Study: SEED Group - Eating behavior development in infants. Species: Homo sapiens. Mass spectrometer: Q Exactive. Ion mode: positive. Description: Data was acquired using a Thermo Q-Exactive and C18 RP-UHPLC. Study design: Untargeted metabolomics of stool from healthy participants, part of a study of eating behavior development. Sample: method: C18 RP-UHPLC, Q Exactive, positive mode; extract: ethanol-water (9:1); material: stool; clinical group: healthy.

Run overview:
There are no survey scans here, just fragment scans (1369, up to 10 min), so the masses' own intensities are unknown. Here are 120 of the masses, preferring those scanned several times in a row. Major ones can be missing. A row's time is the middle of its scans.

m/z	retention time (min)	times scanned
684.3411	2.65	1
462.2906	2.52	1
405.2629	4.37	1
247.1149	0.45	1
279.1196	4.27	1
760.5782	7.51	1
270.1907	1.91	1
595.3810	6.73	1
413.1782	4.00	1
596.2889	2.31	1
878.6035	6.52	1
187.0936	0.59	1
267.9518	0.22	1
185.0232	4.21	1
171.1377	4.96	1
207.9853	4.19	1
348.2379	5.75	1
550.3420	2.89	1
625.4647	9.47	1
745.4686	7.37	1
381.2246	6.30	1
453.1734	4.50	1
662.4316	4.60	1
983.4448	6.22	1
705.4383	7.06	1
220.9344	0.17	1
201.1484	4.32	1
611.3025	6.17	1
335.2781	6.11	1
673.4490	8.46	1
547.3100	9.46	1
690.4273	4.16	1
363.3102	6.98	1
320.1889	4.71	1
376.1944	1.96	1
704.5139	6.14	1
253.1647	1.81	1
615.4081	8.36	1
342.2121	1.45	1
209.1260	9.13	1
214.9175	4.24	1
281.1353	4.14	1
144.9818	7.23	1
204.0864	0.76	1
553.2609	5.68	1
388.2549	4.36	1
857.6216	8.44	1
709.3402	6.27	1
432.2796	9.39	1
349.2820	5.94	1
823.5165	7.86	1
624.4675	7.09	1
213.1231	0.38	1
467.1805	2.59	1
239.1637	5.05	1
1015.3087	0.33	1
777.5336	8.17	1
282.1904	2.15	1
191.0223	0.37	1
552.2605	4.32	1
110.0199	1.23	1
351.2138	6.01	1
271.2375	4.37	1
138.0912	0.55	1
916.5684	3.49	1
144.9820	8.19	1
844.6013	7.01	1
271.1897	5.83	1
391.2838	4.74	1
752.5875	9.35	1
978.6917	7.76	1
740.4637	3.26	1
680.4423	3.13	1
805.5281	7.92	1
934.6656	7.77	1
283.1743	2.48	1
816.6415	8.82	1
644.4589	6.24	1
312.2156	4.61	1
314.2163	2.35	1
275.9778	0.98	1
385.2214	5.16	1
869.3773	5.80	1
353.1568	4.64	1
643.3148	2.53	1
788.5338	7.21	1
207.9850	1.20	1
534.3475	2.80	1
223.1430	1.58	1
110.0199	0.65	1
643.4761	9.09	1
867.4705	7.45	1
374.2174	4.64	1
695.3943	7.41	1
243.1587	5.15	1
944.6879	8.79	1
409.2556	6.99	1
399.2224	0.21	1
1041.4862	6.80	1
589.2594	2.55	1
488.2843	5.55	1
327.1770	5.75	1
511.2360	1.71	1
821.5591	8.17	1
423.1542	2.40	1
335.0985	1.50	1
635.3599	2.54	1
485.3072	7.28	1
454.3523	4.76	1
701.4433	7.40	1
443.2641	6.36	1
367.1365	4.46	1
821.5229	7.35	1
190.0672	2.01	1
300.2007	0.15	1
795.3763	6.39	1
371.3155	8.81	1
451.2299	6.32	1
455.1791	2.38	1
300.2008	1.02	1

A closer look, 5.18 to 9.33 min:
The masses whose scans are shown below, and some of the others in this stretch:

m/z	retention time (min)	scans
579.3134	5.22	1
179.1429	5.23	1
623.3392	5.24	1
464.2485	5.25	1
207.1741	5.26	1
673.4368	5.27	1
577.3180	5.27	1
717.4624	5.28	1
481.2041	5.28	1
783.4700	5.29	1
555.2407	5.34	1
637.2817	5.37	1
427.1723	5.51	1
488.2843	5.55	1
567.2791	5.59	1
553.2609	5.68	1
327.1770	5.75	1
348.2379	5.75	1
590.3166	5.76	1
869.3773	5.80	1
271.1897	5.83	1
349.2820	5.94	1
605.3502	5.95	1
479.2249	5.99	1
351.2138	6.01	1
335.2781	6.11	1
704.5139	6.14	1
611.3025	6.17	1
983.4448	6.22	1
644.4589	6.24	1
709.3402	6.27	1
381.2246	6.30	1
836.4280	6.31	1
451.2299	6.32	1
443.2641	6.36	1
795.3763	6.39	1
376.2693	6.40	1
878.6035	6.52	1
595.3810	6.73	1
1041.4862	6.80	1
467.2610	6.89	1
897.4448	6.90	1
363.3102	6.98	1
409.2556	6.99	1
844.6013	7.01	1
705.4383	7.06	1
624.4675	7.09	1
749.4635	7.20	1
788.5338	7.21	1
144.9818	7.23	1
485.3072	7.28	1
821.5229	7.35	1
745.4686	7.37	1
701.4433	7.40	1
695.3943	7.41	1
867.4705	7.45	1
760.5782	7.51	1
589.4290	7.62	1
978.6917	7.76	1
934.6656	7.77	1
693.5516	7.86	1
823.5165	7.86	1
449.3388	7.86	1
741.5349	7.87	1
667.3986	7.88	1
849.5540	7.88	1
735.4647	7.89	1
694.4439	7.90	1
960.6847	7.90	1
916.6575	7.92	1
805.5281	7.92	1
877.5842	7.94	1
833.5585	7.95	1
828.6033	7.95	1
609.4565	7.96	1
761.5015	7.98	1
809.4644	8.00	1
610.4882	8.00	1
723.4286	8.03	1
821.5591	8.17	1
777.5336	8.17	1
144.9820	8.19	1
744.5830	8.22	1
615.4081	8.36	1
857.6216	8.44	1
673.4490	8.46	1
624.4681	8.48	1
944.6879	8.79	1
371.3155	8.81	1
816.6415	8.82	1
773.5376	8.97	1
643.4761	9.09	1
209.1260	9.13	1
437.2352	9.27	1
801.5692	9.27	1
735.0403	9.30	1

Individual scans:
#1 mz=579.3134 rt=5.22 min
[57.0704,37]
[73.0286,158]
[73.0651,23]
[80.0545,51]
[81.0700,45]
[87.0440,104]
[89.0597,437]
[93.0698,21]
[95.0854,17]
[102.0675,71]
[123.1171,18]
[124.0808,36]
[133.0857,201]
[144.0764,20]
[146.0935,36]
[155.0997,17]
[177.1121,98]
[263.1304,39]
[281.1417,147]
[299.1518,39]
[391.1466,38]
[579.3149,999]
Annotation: By mass alone: 89.0597 C4H9O2+, 87.0440 C4H7O2+, 81.0700 C6H9+, 73.0651 C4H9O+, 73.0286 C3H5O2+, 57.0704 C4H9+. Commonly read as 89.0597 (polyethylene glycol unit), though other structures fit. Formula: undetermined. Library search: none.

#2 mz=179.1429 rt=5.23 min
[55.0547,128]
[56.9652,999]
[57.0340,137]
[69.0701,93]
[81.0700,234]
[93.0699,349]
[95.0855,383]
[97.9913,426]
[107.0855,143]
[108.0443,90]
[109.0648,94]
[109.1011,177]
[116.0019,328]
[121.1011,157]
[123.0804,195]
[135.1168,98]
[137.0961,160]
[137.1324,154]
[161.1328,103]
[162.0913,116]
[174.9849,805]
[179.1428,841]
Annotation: Composition C12H19O+; not identified further.

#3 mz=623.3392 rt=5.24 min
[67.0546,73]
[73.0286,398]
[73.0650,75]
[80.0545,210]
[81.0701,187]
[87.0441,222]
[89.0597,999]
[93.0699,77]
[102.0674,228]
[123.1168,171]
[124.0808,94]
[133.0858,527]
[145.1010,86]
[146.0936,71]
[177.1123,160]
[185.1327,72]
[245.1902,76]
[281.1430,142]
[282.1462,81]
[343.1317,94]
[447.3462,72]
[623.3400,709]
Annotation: By mass alone: 145.1010 C11H13+, 123.1168 C9H15+, 93.0699 C7H9+, 89.0597 C4H9O2+, 87.0441 C4H7O2+, 81.0701 C6H9+, 73.0650 C4H9O+, 73.0286 C3H5O2+, 67.0546 C5H7+. Commonly read as 89.0597 (polyethylene glycol unit), though other structures fit. Formula: undetermined. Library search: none.

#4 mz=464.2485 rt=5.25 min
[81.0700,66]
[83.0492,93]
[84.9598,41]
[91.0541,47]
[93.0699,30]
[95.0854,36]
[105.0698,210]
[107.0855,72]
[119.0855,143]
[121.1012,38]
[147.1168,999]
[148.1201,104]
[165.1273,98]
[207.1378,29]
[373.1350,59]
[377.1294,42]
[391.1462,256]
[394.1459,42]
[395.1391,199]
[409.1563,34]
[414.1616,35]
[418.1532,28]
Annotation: C21H38NO10+; most likely C21H34O10 as [M+NH4]+. No structure assigned. (p = 0.88). Class: Carboxylic acids and derivatives.
Annotated peaks:
- m/z 165.1273 C11H17O+
- m/z 147.1168 C11H15+
- m/z 119.0855 C9H11+
- m/z 107.0855 C8H11+
- m/z 105.0698 C8H9+
- m/z 91.0541 C7H7+
- m/z 83.0492 C5H7O+
- m/z 81.0700 C6H9+

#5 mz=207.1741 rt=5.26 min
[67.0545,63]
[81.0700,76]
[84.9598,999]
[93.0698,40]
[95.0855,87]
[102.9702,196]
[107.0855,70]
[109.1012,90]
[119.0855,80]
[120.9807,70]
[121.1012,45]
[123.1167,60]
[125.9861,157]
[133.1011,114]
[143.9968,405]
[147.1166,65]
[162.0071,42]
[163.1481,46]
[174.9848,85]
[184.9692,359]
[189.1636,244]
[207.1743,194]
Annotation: Composition C14H23O+; not identified further. Some main peaks are unassigned, so the spectrum may be mixed.

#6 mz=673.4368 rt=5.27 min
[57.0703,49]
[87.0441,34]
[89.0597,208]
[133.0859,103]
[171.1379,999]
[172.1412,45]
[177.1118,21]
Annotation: [M+H]+ of C32H64O14; best candidate, uncertain: CCCCCCCC(=O)OCCOCCOCCOCCOCCOCCOCCOCCOCCOCCOCCOCCO. (p = 0.69). Class: Fatty Acyls.
Annotated peaks:
- m/z 171.1379 C10H19O2+
- m/z 89.0597 C4H9O2+
- m/z 57.0703 C4H9+
Candidates for C32H64O14 [M+H]+, with the chance of each:
- CCCCCCCC(=O)OCCOCCOCCOCCOCCOCCOCCOCCOCCOCCOCCOCCO: 0.69
- CCCCC(CC)C(=O)OCCOCCOCCOCCOCCOCCOCCOCCOCCOCCOCCOCCO: 0.08
- other: 0.23

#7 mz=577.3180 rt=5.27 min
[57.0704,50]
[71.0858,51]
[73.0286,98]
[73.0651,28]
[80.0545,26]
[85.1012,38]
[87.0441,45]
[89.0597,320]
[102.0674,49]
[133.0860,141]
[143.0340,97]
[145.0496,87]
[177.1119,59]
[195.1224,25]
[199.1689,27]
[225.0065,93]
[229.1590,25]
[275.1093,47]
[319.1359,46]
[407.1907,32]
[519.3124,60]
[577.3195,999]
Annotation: Tentative composition C26H50NaO12+. (p = 0.70).
Annotated peaks:
- m/z 577.3195 precursor
- m/z 519.3124 C24H48NaO10+
- m/z 407.1907 C18H31O10+
- m/z 319.1359 C12H24NaO8+
- m/z 275.1093 C10H20NaO7+
- m/z 229.1590 C16H21O+
- m/z 199.1689 C12H23O2+
- m/z 195.1224 C8H19O5+
- m/z 177.1119 C8H17O4+
- m/z 145.0496 C6H9O4+
- m/z 143.0340 C6H7O4+
- m/z 89.0597 C4H9O2+
- m/z 87.0441 C4H7O2+
- m/z 85.1012 C6H13+
- m/z 73.0651 C4H9O+
- m/z 73.0286 C3H5O2+
- m/z 71.0858 C5H11+
- m/z 57.0704 C4H9+
Candidates for C26H50O12 [M+Na]+, with the chance of each:
- CCCCCCCC(=O)OCCOCCOCCOCCOCCOCCOCCOCCOCC(=O)O: 0.33
- CCCCC(CC)C(=O)OCCOCCOCCOCCOCCOCCOCCOCCOCC(=O)O: 0.19
- other: 0.48

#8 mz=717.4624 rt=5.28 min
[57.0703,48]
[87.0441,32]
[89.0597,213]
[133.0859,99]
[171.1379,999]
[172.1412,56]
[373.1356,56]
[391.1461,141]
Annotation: C34H69O15+; most likely C34H68O15 as [M+H]+. No structure assigned. (p = 0.84). Class: Fatty Acyls.
Annotated peaks:
- m/z 171.1379 C10H19O2+
- m/z 89.0597 C4H9O2+
- m/z 57.0703 C4H9+
Candidates for C34H68O15 [M+H]+, with the chance of each:
- CCCCCCCC(=O)OCCOCCOCCOCCOCCOCCOCCOCCOCCOCCOCCOCCOCCO: 0.41
- CCCCC(CC)C(=O)OCCOCCOCCOCCOCCOCCOCCOCCOCCOCCOCCOCCOCCO: 0.24
- other: 0.35

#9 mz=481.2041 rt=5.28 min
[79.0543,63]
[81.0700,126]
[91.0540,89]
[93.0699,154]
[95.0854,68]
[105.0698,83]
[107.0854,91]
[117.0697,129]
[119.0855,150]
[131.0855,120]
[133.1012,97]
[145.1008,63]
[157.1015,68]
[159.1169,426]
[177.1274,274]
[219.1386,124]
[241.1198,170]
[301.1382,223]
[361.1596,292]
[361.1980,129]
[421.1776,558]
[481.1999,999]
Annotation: By mass alone: 159.1169 C12H15+, 157.1015 C12H13+, 145.1008 C11H13+, 131.0855 C10H11+, 119.0855 C9H11+, 117.0697 C9H9+, 107.0854 C8H11+, 105.0698 C8H9+, 95.0854 C7H11+, 93.0699 C7H9+, 91.0540 C7H7+, 81.0700 C6H9+, 79.0543 C6H7+. Commonly read as 91.0540 (benzyl or tropylium), though other structures fit. Formula: undetermined. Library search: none.

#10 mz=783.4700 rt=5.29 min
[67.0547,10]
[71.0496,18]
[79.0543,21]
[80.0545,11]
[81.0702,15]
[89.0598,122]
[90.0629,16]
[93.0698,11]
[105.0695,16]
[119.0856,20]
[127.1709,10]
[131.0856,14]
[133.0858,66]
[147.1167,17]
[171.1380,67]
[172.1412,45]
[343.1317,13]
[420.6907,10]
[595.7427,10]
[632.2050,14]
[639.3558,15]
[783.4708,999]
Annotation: [M+Na]+ of C36H72O16; best candidate, uncertain: CCCCCCCC(=O)OCCOCCOCCOCCOCCOCCOCCOCCOCCOCCOCCOCCOCCOCCO. Another ion of the same compound would help confirm this. (p = 0.63).
Annotated peaks:
- m/z 783.4708 precursor
- m/z 639.3558 C28H56NaO14+
- m/z 343.1317 C23H19O3+
- m/z 171.1380 C10H19O2+
- m/z 147.1167 C11H15+
- m/z 131.0856 C10H11+
- m/z 119.0856 C9H11+
- m/z 105.0695 C8H9+
- m/z 93.0698 C7H9+
- m/z 89.0598 C4H9O2+
- m/z 81.0702 C6H9+
- m/z 79.0543 C6H7+
- m/z 71.0496 C4H7O+
- m/z 67.0547 C5H7+

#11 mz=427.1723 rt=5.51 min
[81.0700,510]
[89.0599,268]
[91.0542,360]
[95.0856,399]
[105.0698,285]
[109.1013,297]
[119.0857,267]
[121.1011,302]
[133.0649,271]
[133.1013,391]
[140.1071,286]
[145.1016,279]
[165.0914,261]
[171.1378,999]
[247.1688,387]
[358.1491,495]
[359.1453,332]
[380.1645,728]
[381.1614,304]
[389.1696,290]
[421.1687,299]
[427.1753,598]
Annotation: By mass alone: 171.1378 C10H19O2+, 165.0914 C10H13O2+, 145.1016 C11H13+, 140.1071 C8H14NO+, 121.1011 C9H13+, 119.0857 C9H11+, 109.1013 C8H13+, 105.0698 C8H9+, 95.0856 C7H11+, 91.0542 C7H7+, 89.0599 C4H9O2+, 81.0700 C6H9+. Commonly read as 91.0542 (benzyl or tropylium), 89.0599 (polyethylene glycol unit), though other structures fit. Formula: undetermined. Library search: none.

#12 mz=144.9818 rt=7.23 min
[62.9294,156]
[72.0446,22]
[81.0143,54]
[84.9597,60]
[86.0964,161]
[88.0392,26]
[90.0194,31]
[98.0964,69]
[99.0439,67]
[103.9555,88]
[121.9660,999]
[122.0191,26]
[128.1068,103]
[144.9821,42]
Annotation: Likely inorganic or metal-containing ion. A better scan would help confirm this. (p = 0.78)

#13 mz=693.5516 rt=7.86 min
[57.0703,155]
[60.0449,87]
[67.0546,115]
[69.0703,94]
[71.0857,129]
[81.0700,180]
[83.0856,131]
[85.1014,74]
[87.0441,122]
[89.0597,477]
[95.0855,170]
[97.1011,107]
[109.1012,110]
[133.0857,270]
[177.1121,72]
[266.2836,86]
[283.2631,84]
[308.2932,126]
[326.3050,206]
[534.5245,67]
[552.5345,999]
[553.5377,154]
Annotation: C37H78N2O7P+; most likely C37H77N2O7P as [M+H]+. No structure assigned. A better scan would help confirm this. (p = 0.80).
Annotated peaks:
- m/z 552.5345 C35H70NO3+
- m/z 534.5245 C35H68NO2+
- m/z 326.3050 C20H40NO2+
- m/z 283.2631 C18H35O2+
- m/z 266.2836 C18H36N+
- m/z 109.1012 C8H13+
- m/z 97.1011 C7H13+
- m/z 95.0855 C7H11+
- m/z 87.0441 C4H7O2+
- m/z 85.1014 C6H13+
- m/z 83.0856 C6H11+
- m/z 81.0700 C6H9+
- m/z 71.0857 C5H11+
- m/z 69.0703 C5H9+
- m/z 67.0546 C5H7+
- m/z 60.0449 C2H6NO+
- m/z 57.0703 C4H9+

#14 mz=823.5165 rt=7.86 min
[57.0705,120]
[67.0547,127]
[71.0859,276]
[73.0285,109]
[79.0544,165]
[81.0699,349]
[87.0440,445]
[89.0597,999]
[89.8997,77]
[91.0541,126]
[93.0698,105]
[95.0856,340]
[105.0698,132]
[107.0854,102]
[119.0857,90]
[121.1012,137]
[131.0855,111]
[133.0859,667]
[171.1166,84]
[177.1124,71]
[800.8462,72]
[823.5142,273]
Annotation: By mass alone: 171.1166 C13H15+, 131.0855 C10H11+, 121.1012 C9H13+, 119.0857 C9H11+, 107.0854 C8H11+, 105.0698 C8H9+, 95.0856 C7H11+, 93.0698 C7H9+, 91.0541 C7H7+, 89.0597 C4H9O2+, 87.0440 C4H7O2+, 81.0699 C6H9+, 79.0544 C6H7+, 73.0285 C3H5O2+, 71.0859 C5H11+, 67.0547 C5H7+. Commonly read as 89.0597 (polyethylene glycol unit), though other structures fit. Formula: undetermined. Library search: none.

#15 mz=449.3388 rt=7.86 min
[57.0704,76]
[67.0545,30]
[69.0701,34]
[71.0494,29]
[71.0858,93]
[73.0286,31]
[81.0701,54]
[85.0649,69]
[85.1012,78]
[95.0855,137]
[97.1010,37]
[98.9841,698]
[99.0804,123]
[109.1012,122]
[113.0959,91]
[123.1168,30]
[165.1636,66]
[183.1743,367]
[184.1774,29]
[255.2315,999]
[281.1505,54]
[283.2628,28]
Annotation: C29H46NaO2+; most likely C29H46O2 as [M+Na]+. No structure assigned. (p = 0.75). Class: Prenol lipids. Another ion of the same compound would help confirm this.
Annotated peaks:
- m/z 281.1505 C17H22NaO2+
- m/z 255.2315 C16H31O2+
- m/z 183.1743 C12H23O+
- m/z 165.1636 C12H21+
- m/z 113.0959 C7H13O+
- m/z 109.1012 C8H13+
- m/z 99.0804 C6H11O+
- m/z 95.0855 C7H11+
- m/z 85.1012 C6H13+
- m/z 85.0649 C5H9O+
- m/z 81.0701 C6H9+
- m/z 71.0858 C5H11+
- m/z 57.0704 C4H9+

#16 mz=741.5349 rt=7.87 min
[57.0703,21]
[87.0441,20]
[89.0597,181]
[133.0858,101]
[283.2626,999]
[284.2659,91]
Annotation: Likely CCCCCCCCCCCCCCCC(=O)OCCOCCOCCOCCOCCOCCOCCOCCOCCOCCOCCO or a close isomer (C38H76O13, [M+H]+). (p = 0.74).
Annotated peaks:
- m/z 283.2626 C18H35O2+
- m/z 89.0597 C4H9O2+

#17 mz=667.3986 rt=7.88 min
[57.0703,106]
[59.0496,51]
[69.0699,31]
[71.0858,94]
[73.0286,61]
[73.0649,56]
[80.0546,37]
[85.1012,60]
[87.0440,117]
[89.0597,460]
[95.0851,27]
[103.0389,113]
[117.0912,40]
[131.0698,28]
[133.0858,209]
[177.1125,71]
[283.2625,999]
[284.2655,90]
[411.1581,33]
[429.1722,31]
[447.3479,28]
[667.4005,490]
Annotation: By mass alone: 103.0389 C4H7O3+, 89.0597 C4H9O2+, 87.0440 C4H7O2+, 85.1012 C6H13+, 73.0649 C4H9O+, 73.0286 C3H5O2+, 71.0858 C5H11+, 59.0496 C3H7O+, 57.0703 C4H9+. Commonly read as 89.0597 (polyethylene glycol unit), though other structures fit. Formula: undetermined. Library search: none.

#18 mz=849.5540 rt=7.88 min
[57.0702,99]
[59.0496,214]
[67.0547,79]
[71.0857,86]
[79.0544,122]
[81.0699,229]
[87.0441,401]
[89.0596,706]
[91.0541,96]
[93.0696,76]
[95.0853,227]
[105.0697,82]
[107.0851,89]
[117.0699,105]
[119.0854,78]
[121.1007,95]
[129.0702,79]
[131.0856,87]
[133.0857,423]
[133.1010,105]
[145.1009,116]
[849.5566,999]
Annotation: Tentatively CCCCCCCCCC(=O)OCCOCCOCCOCCOCCOCCOCCOCCOCCOCCOCCOCCOC(=O)CCCCCCC or a related isomer (C42H82O15, [M+Na]+). Another ion of the same compound would help confirm this. (p = 0.51).
Annotated peaks:
- m/z 849.5566 precursor
- m/z 145.1009 C11H13+
- m/z 131.0856 C10H11+
- m/z 129.0702 C10H9+
- m/z 121.1007 C9H13+
- m/z 119.0854 C9H11+
- m/z 117.0699 C9H9+
- m/z 107.0851 C8H11+
- m/z 105.0697 C8H9+
- m/z 95.0853 C7H11+
- m/z 93.0696 C7H9+
- m/z 91.0541 C7H7+
- m/z 89.0596 C4H9O2+
- m/z 87.0441 C4H7O2+
- m/z 81.0699 C6H9+
- m/z 79.0544 C6H7+
- m/z 71.0857 C5H11+
- m/z 67.0547 C5H7+
- m/z 59.0496 C3H7O+
- m/z 57.0702 C4H9+

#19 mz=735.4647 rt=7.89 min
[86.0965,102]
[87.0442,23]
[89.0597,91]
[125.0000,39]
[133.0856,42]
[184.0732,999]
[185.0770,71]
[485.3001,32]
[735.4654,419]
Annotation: By mass alone: 89.0597 C4H9O2+, 86.0965 C5H12N+. Formula: undetermined. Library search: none.

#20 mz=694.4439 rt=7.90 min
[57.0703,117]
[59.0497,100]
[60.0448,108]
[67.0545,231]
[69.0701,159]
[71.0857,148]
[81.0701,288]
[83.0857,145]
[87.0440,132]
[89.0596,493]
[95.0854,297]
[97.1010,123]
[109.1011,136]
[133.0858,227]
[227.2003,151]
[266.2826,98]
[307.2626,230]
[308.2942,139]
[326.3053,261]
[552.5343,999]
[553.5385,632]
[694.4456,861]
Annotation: Tentative composition C38H65NO8P+. (p = 0.58).
Annotated peaks:
- m/z 694.4456 precursor
- m/z 326.3053 C20H40NO2+
- m/z 308.2942 C20H38NO+
- m/z 307.2626 C20H35O2+
- m/z 227.2003 C14H27O2+
- m/z 109.1011 C8H13+
- m/z 97.1010 C7H13+
- m/z 95.0854 C7H11+
- m/z 87.0440 C4H7O2+
- m/z 83.0857 C6H11+
- m/z 81.0701 C6H9+
- m/z 71.0857 C5H11+
- m/z 69.0701 C5H9+
- m/z 67.0545 C5H7+
- m/z 60.0448 C2H6NO+
- m/z 59.0497 C3H7O+
- m/z 57.0703 C4H9+

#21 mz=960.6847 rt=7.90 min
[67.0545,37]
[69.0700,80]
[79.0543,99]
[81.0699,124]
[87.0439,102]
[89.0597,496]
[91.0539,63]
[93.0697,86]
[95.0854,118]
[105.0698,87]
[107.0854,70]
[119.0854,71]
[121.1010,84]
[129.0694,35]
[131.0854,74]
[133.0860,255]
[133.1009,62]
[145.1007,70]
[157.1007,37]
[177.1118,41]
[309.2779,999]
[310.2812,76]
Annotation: By mass alone: 145.1007 C11H13+, 131.0854 C10H11+, 121.1010 C9H13+, 119.0854 C9H11+, 107.0854 C8H11+, 105.0698 C8H9+, 95.0854 C7H11+, 93.0697 C7H9+, 91.0539 C7H7+, 89.0597 C4H9O2+, 87.0439 C4H7O2+, 81.0699 C6H9+, 79.0543 C6H7+, 69.0700 C5H9+. Commonly read as 89.0597 (polyethylene glycol unit), though other structures fit. Formula: undetermined. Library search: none.

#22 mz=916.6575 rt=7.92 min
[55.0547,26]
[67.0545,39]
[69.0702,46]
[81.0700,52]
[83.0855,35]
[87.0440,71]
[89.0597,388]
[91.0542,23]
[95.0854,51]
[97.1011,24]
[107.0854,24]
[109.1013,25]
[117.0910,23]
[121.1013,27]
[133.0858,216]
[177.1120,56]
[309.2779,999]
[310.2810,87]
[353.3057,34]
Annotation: Likely CCCCCCCCC=CCCCCCCCC(=O)OCCOCCOCCOCCOCCOCCOCCOCCOCCOCCOCCOCCOCCOCCO or a close isomer (C46H90O16, [M+NH4]+). (p = 0.74).
Annotated peaks:
- m/z 309.2779 C20H37O2+
- m/z 177.1120 C8H17O4+
- m/z 95.0854 C7H11+
- m/z 89.0597 C4H9O2+
- m/z 87.0440 C4H7O2+
- m/z 81.0700 C6H9+
- m/z 69.0702 C5H9+

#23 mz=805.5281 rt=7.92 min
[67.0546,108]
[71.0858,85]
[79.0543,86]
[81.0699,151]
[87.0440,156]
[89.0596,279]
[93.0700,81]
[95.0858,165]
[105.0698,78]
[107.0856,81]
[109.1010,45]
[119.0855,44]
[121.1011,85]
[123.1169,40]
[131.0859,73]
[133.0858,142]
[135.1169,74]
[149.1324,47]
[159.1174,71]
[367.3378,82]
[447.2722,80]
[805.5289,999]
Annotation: C40H78NaO14+; most likely C40H78O14 as [M+Na]+. No structure assigned. Another ion of the same compound would help confirm this. (p = 0.83).
Annotated peaks:
- m/z 805.5289 precursor
- m/z 159.1174 C12H15+
- m/z 149.1324 C11H17+
- m/z 135.1169 C10H15+
- m/z 131.0859 C10H11+
- m/z 123.1169 C9H15+
- m/z 121.1011 C9H13+
- m/z 119.0855 C9H11+
- m/z 109.1010 C8H13+
- m/z 107.0856 C8H11+
- m/z 105.0698 C8H9+
- m/z 95.0858 C7H11+
- m/z 93.0700 C7H9+
- m/z 89.0596 C4H9O2+
- m/z 87.0440 C4H7O2+
- m/z 81.0699 C6H9+
- m/z 79.0543 C6H7+
- m/z 71.0858 C5H11+
- m/z 67.0546 C5H7+

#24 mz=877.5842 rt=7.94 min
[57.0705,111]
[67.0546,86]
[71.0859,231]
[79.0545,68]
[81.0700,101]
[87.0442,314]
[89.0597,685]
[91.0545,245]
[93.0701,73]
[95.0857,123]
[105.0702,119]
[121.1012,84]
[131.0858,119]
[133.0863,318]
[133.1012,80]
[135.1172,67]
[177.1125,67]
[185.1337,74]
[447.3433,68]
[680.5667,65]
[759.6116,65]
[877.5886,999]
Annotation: By mass alone: 135.1172 C10H15+, 131.0858 C10H11+, 121.1012 C9H13+, 105.0702 C8H9+, 95.0857 C7H11+, 93.0701 C7H9+, 91.0545 C7H7+, 89.0597 C4H9O2+, 87.0442 C4H7O2+, 81.0700 C6H9+, 79.0545 C6H7+, 71.0859 C5H11+, 67.0546 C5H7+. Commonly read as 91.0545 (benzyl or tropylium), 89.0597 (polyethylene glycol unit), though other structures fit. Formula: undetermined. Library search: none.

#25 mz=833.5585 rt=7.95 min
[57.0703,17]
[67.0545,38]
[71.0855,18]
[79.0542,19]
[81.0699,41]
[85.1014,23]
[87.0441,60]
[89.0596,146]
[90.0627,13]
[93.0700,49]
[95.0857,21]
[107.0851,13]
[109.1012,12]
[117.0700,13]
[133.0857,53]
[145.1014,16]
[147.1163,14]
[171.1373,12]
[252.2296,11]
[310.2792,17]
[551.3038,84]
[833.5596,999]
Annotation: Tentative composition C42H82NaO14+. Another ion of the same compound would help confirm this. (p = 0.68).
Annotated peaks:
- m/z 833.5596 precursor
- m/z 551.3038 C24H48NaO12+
- m/z 171.1373 C10H19O2+
- m/z 147.1163 C11H15+
- m/z 145.1014 C11H13+
- m/z 117.0700 C9H9+
- m/z 109.1012 C8H13+
- m/z 107.0851 C8H11+
- m/z 95.0857 C7H11+
- m/z 93.0700 C7H9+
- m/z 89.0596 C4H9O2+
- m/z 87.0441 C4H7O2+
- m/z 85.1014 C6H13+
- m/z 81.0699 C6H9+
- m/z 79.0542 C6H7+
- m/z 71.0855 C5H11+
- m/z 67.0545 C5H7+
- m/z 57.0703 C4H9+

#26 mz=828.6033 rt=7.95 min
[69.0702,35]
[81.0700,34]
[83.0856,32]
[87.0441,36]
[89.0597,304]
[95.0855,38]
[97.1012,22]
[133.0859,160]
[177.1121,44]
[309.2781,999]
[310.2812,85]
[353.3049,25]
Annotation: Tentatively CCCCCCCCC=CCCCCCCCC(=O)OCCOCCOCCOCCOCCOCCOCCOCCOCCOCCOCCOCCO or a related isomer (C42H82O14, [M+NH4]+). (p = 0.69).
Annotated peaks:
- m/z 309.2781 C20H37O2+
- m/z 177.1121 C8H17O4+
- m/z 89.0597 C4H9O2+

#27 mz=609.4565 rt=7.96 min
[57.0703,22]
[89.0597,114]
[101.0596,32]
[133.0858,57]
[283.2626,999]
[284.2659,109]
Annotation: Likely CCCCCCCCCCCCCCCC(=O)OCCOCCOCCOCCOCCOCCOCCOCCO or a close isomer (C32H64O10, [M+H]+). (p = 0.73). Class: Fatty Acyls.
Annotated peaks:
- m/z 283.2626 C18H35O2+
- m/z 89.0597 C4H9O2+

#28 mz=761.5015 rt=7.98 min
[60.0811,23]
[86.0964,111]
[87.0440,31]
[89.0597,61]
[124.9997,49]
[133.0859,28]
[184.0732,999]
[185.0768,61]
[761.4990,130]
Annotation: By mass alone: 89.0597 C4H9O2+, 86.0964 C5H12N+. Formula: undetermined. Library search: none.

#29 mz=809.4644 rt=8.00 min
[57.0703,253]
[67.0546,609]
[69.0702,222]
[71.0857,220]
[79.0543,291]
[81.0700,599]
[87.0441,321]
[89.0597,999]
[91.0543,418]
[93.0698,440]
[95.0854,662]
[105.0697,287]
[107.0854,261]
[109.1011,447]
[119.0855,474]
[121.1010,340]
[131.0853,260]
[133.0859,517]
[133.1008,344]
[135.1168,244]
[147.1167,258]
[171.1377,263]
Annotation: By mass alone: 171.1377 C10H19O2+, 147.1167 C11H15+, 135.1168 C10H15+, 131.0853 C10H11+, 121.1010 C9H13+, 119.0855 C9H11+, 109.1011 C8H13+, 107.0854 C8H11+, 105.0697 C8H9+, 95.0854 C7H11+, 93.0698 C7H9+, 91.0543 C7H7+, 89.0597 C4H9O2+, 87.0441 C4H7O2+, 81.0700 C6H9+, 79.0543 C6H7+, 71.0857 C5H11+, 69.0702 C5H9+, 67.0546 C5H7+, 57.0703 C4H9+. Commonly read as 91.0543 (benzyl or tropylium), 89.0597 (polyethylene glycol unit), though other structures fit. Formula: undetermined. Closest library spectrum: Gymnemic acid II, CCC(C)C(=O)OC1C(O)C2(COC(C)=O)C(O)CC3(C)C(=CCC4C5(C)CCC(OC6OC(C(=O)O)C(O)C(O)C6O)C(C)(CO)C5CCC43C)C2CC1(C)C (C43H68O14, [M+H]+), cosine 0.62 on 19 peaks; too weak to name it.

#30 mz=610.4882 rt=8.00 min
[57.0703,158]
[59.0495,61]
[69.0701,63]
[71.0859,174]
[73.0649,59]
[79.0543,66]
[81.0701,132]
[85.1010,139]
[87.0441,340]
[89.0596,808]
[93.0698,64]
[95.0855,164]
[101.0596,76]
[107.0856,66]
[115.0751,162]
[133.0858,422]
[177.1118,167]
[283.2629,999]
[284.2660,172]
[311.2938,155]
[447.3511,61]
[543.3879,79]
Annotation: C32H68NO9+; most likely C32H64O9 as [M+NH4]+. No structure assigned. (p = 0.73).
Annotated peaks:
- m/z 311.2938 C20H39O2+
- m/z 283.2629 C18H35O2+
- m/z 115.0751 C6H11O2+
- m/z 107.0856 C8H11+
- m/z 101.0596 C5H9O2+
- m/z 95.0855 C7H11+
- m/z 93.0698 C7H9+
- m/z 87.0441 C4H7O2+
- m/z 85.1010 C6H13+
- m/z 81.0701 C6H9+
- m/z 79.0543 C6H7+
- m/z 73.0649 C4H9O+
- m/z 71.0859 C5H11+
- m/z 69.0701 C5H9+
- m/z 59.0495 C3H7O+
- m/z 57.0703 C4H9+
Candidates for C32H64O9 [M+NH4]+, with the chance of each:
- CCCCCCCCCCCCCCCC(=O)OCCOCCOCCOCCOCCOCCOCCOCC: 0.49
- CCCCCCCCCCCCCCCCCC(=O)OCCOCCOCCOCCOCCOCCOCCO: 0.08
- other: 0.43

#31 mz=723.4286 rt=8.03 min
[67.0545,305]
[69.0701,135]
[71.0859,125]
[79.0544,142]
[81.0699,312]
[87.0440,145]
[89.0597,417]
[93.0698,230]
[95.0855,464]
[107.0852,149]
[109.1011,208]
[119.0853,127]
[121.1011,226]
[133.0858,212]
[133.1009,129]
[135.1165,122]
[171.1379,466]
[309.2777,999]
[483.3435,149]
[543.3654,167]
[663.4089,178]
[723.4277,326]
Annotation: Tentative composition C39H63O12+. A better scan would help confirm this. (p = 0.61).
Annotated peaks:
- m/z 723.4277 precursor
- m/z 663.4089 C37H59O10+
- m/z 309.2777 C20H37O2+
- m/z 171.1379 C10H19O2+
- m/z 135.1165 C10H15+
- m/z 121.1011 C9H13+
- m/z 119.0853 C9H11+
- m/z 109.1011 C8H13+
- m/z 107.0852 C8H11+
- m/z 95.0855 C7H11+
- m/z 93.0698 C7H9+
- m/z 89.0597 C4H9O2+
- m/z 87.0440 C4H7O2+
- m/z 81.0699 C6H9+
- m/z 79.0544 C6H7+
- m/z 71.0859 C5H11+
- m/z 69.0701 C5H9+
- m/z 67.0545 C5H7+

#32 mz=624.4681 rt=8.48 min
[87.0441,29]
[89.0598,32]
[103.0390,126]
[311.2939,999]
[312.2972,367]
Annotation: Tentatively CCCCCCCCCCCCCCCCCC(=O)OCCOCCOCCOCCOCCOCCOCC(=O)O or a related isomer (C32H62O10, [M+NH4]+). (p = 0.50). Class: Carboxylic acids and derivatives.
Annotated peaks:
- m/z 311.2939 C20H39O2+
- m/z 103.0390 C4H7O3+

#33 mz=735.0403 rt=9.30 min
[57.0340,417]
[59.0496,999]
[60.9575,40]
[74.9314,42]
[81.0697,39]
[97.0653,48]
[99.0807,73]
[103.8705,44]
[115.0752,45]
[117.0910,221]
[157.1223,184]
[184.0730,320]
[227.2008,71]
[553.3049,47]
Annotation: By mass alone: 157.1223 C9H17O2+, 117.0910 C6H13O2+, 99.0807 C6H11O+, 59.0496 C3H7O+, 57.0340 C3H5O+. Formula: undetermined. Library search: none.

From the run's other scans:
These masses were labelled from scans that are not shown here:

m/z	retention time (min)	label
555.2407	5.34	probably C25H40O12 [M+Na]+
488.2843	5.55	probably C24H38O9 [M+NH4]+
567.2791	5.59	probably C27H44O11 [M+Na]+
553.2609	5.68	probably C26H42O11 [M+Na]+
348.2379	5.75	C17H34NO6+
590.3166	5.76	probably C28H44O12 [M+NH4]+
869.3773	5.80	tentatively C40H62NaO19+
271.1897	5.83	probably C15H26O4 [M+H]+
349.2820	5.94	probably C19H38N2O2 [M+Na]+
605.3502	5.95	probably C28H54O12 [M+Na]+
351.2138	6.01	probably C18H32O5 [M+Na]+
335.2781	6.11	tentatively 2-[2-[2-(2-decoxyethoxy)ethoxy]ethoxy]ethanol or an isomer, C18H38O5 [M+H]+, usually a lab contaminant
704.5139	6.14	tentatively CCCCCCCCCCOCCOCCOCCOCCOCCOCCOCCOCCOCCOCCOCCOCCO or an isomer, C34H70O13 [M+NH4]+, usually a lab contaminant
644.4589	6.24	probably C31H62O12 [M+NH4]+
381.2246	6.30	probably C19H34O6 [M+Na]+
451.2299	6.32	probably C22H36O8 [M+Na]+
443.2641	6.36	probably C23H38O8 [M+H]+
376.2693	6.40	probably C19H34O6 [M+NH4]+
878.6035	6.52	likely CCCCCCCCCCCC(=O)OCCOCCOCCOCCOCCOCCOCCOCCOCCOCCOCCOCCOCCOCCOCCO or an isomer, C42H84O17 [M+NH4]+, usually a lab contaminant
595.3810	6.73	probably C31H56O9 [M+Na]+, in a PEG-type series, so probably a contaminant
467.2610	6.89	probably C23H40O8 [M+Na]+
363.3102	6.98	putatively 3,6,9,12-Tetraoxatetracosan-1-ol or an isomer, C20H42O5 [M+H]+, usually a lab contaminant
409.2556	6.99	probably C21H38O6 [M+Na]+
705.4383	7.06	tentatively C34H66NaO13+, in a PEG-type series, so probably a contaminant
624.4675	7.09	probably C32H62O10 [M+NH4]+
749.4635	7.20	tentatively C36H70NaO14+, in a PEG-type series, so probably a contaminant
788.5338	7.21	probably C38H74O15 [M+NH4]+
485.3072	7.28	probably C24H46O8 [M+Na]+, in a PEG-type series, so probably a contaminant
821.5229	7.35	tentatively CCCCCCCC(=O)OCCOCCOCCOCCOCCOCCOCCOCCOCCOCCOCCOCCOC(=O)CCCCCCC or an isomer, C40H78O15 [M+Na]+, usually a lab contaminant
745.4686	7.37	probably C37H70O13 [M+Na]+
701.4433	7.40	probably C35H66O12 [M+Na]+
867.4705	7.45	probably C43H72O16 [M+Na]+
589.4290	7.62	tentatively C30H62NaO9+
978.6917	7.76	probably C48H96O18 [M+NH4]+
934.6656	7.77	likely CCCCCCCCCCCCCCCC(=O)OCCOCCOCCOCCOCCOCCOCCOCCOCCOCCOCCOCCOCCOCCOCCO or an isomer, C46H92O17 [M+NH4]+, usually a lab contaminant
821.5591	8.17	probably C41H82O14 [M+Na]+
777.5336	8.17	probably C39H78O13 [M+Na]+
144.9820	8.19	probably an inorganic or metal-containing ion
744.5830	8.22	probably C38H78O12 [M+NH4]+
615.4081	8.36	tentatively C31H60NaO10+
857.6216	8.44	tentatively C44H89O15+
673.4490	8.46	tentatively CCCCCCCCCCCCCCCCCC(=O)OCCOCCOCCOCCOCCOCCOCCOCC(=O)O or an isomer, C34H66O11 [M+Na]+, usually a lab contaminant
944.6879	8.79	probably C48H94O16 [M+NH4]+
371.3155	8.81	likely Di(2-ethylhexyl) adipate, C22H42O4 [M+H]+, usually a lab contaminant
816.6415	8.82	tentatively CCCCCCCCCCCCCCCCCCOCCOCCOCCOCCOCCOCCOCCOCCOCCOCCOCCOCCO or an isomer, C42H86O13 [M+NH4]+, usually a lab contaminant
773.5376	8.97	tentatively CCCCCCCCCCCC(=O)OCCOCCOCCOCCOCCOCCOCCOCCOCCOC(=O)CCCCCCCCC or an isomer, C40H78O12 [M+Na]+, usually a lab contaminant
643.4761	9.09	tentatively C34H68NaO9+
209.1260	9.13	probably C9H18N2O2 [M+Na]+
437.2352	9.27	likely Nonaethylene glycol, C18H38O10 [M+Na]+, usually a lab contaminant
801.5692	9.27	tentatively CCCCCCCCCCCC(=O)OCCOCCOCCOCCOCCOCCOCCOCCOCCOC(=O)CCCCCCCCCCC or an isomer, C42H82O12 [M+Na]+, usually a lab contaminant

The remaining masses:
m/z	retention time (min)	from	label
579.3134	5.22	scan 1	no label
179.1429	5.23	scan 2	probably C12H19O+
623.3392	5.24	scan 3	no label
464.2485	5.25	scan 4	probably C21H34O10 [M+NH4]+
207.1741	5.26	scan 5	probably C14H23O+ (the spectrum may be mixed)
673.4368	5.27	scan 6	tentatively CCCCCCCC(=O)OCCOCCOCCOCCOCCOCCOCCOCCOCCOCCOCCOCCO, C32H64O14 [M+H]+, usually a lab contaminant
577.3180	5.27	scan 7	tentatively C26H50NaO12+
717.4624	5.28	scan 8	probably C34H68O15 [M+H]+
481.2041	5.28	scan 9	no label
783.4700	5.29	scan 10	tentatively CCCCCCCC(=O)OCCOCCOCCOCCOCCOCCOCCOCCOCCOCCOCCOCCOCCOCCO, C36H72O16 [M+Na]+, usually a lab contaminant
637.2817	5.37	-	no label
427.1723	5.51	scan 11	no label
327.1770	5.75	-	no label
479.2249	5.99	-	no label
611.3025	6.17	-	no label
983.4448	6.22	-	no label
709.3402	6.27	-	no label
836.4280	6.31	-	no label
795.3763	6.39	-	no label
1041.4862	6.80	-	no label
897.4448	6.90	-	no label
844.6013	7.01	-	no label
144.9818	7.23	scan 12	probably an inorganic or metal-containing ion
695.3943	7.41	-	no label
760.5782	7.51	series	likely a PEG-type polymer or detergent, in a series 44.026 Da apart in neutral mass
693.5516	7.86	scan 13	probably C37H77N2O7P [M+H]+
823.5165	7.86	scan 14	no label
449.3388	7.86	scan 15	probably C29H46O2 [M+Na]+
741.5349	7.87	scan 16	likely CCCCCCCCCCCCCCCC(=O)OCCOCCOCCOCCOCCOCCOCCOCCOCCOCCOCCO or an isomer, C38H76O13 [M+H]+, usually a lab contaminant
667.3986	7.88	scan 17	no label
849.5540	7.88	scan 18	tentatively CCCCCCCCCC(=O)OCCOCCOCCOCCOCCOCCOCCOCCOCCOCCOCCOCCOC(=O)CCCCCCC or an isomer, C42H82O15 [M+Na]+, usually a lab contaminant
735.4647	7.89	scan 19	no label
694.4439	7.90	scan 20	tentatively C38H65NO8P+
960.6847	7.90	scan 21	no label
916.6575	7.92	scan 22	likely CCCCCCCCC=CCCCCCCCC(=O)OCCOCCOCCOCCOCCOCCOCCOCCOCCOCCOCCOCCOCCOCCO or an isomer, C46H90O16 [M+NH4]+, usually a lab contaminant
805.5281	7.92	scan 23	probably C40H78O14 [M+Na]+
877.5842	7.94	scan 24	no label
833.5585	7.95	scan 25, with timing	probably [M+Na]+ of the molecule that gives 828.6033 (C42H82O14), usually a lab contaminant
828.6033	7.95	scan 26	tentatively CCCCCCCCC=CCCCCCCCC(=O)OCCOCCOCCOCCOCCOCCOCCOCCOCCOCCOCCOCCO or an isomer, C42H82O14 [M+NH4]+, usually a lab contaminant
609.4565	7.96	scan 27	likely CCCCCCCCCCCCCCCC(=O)OCCOCCOCCOCCOCCOCCOCCOCCO or an isomer, C32H64O10 [M+H]+, usually a lab contaminant
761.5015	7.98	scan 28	no label
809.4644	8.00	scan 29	no label
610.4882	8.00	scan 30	probably C32H64O9 [M+NH4]+
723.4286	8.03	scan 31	tentatively C39H63O12+
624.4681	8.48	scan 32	tentatively CCCCCCCCCCCCCCCCCC(=O)OCCOCCOCCOCCOCCOCCOCC(=O)O or an isomer, C32H62O10 [M+NH4]+, usually a lab contaminant
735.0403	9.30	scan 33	no label

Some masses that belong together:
- At 7.95 min, 2 masses probably come from one molecule, tentatively CCCCCCCCC=CCCCCCCCC(=O)OCCOCCOCCOCCOCCOCCOCCOCCOCCOCCOCCOCCO or an isomer (C42H82O14), usually a lab contaminant: 828.6033 [M+NH4]+ and 833.5585 [M+Na]+.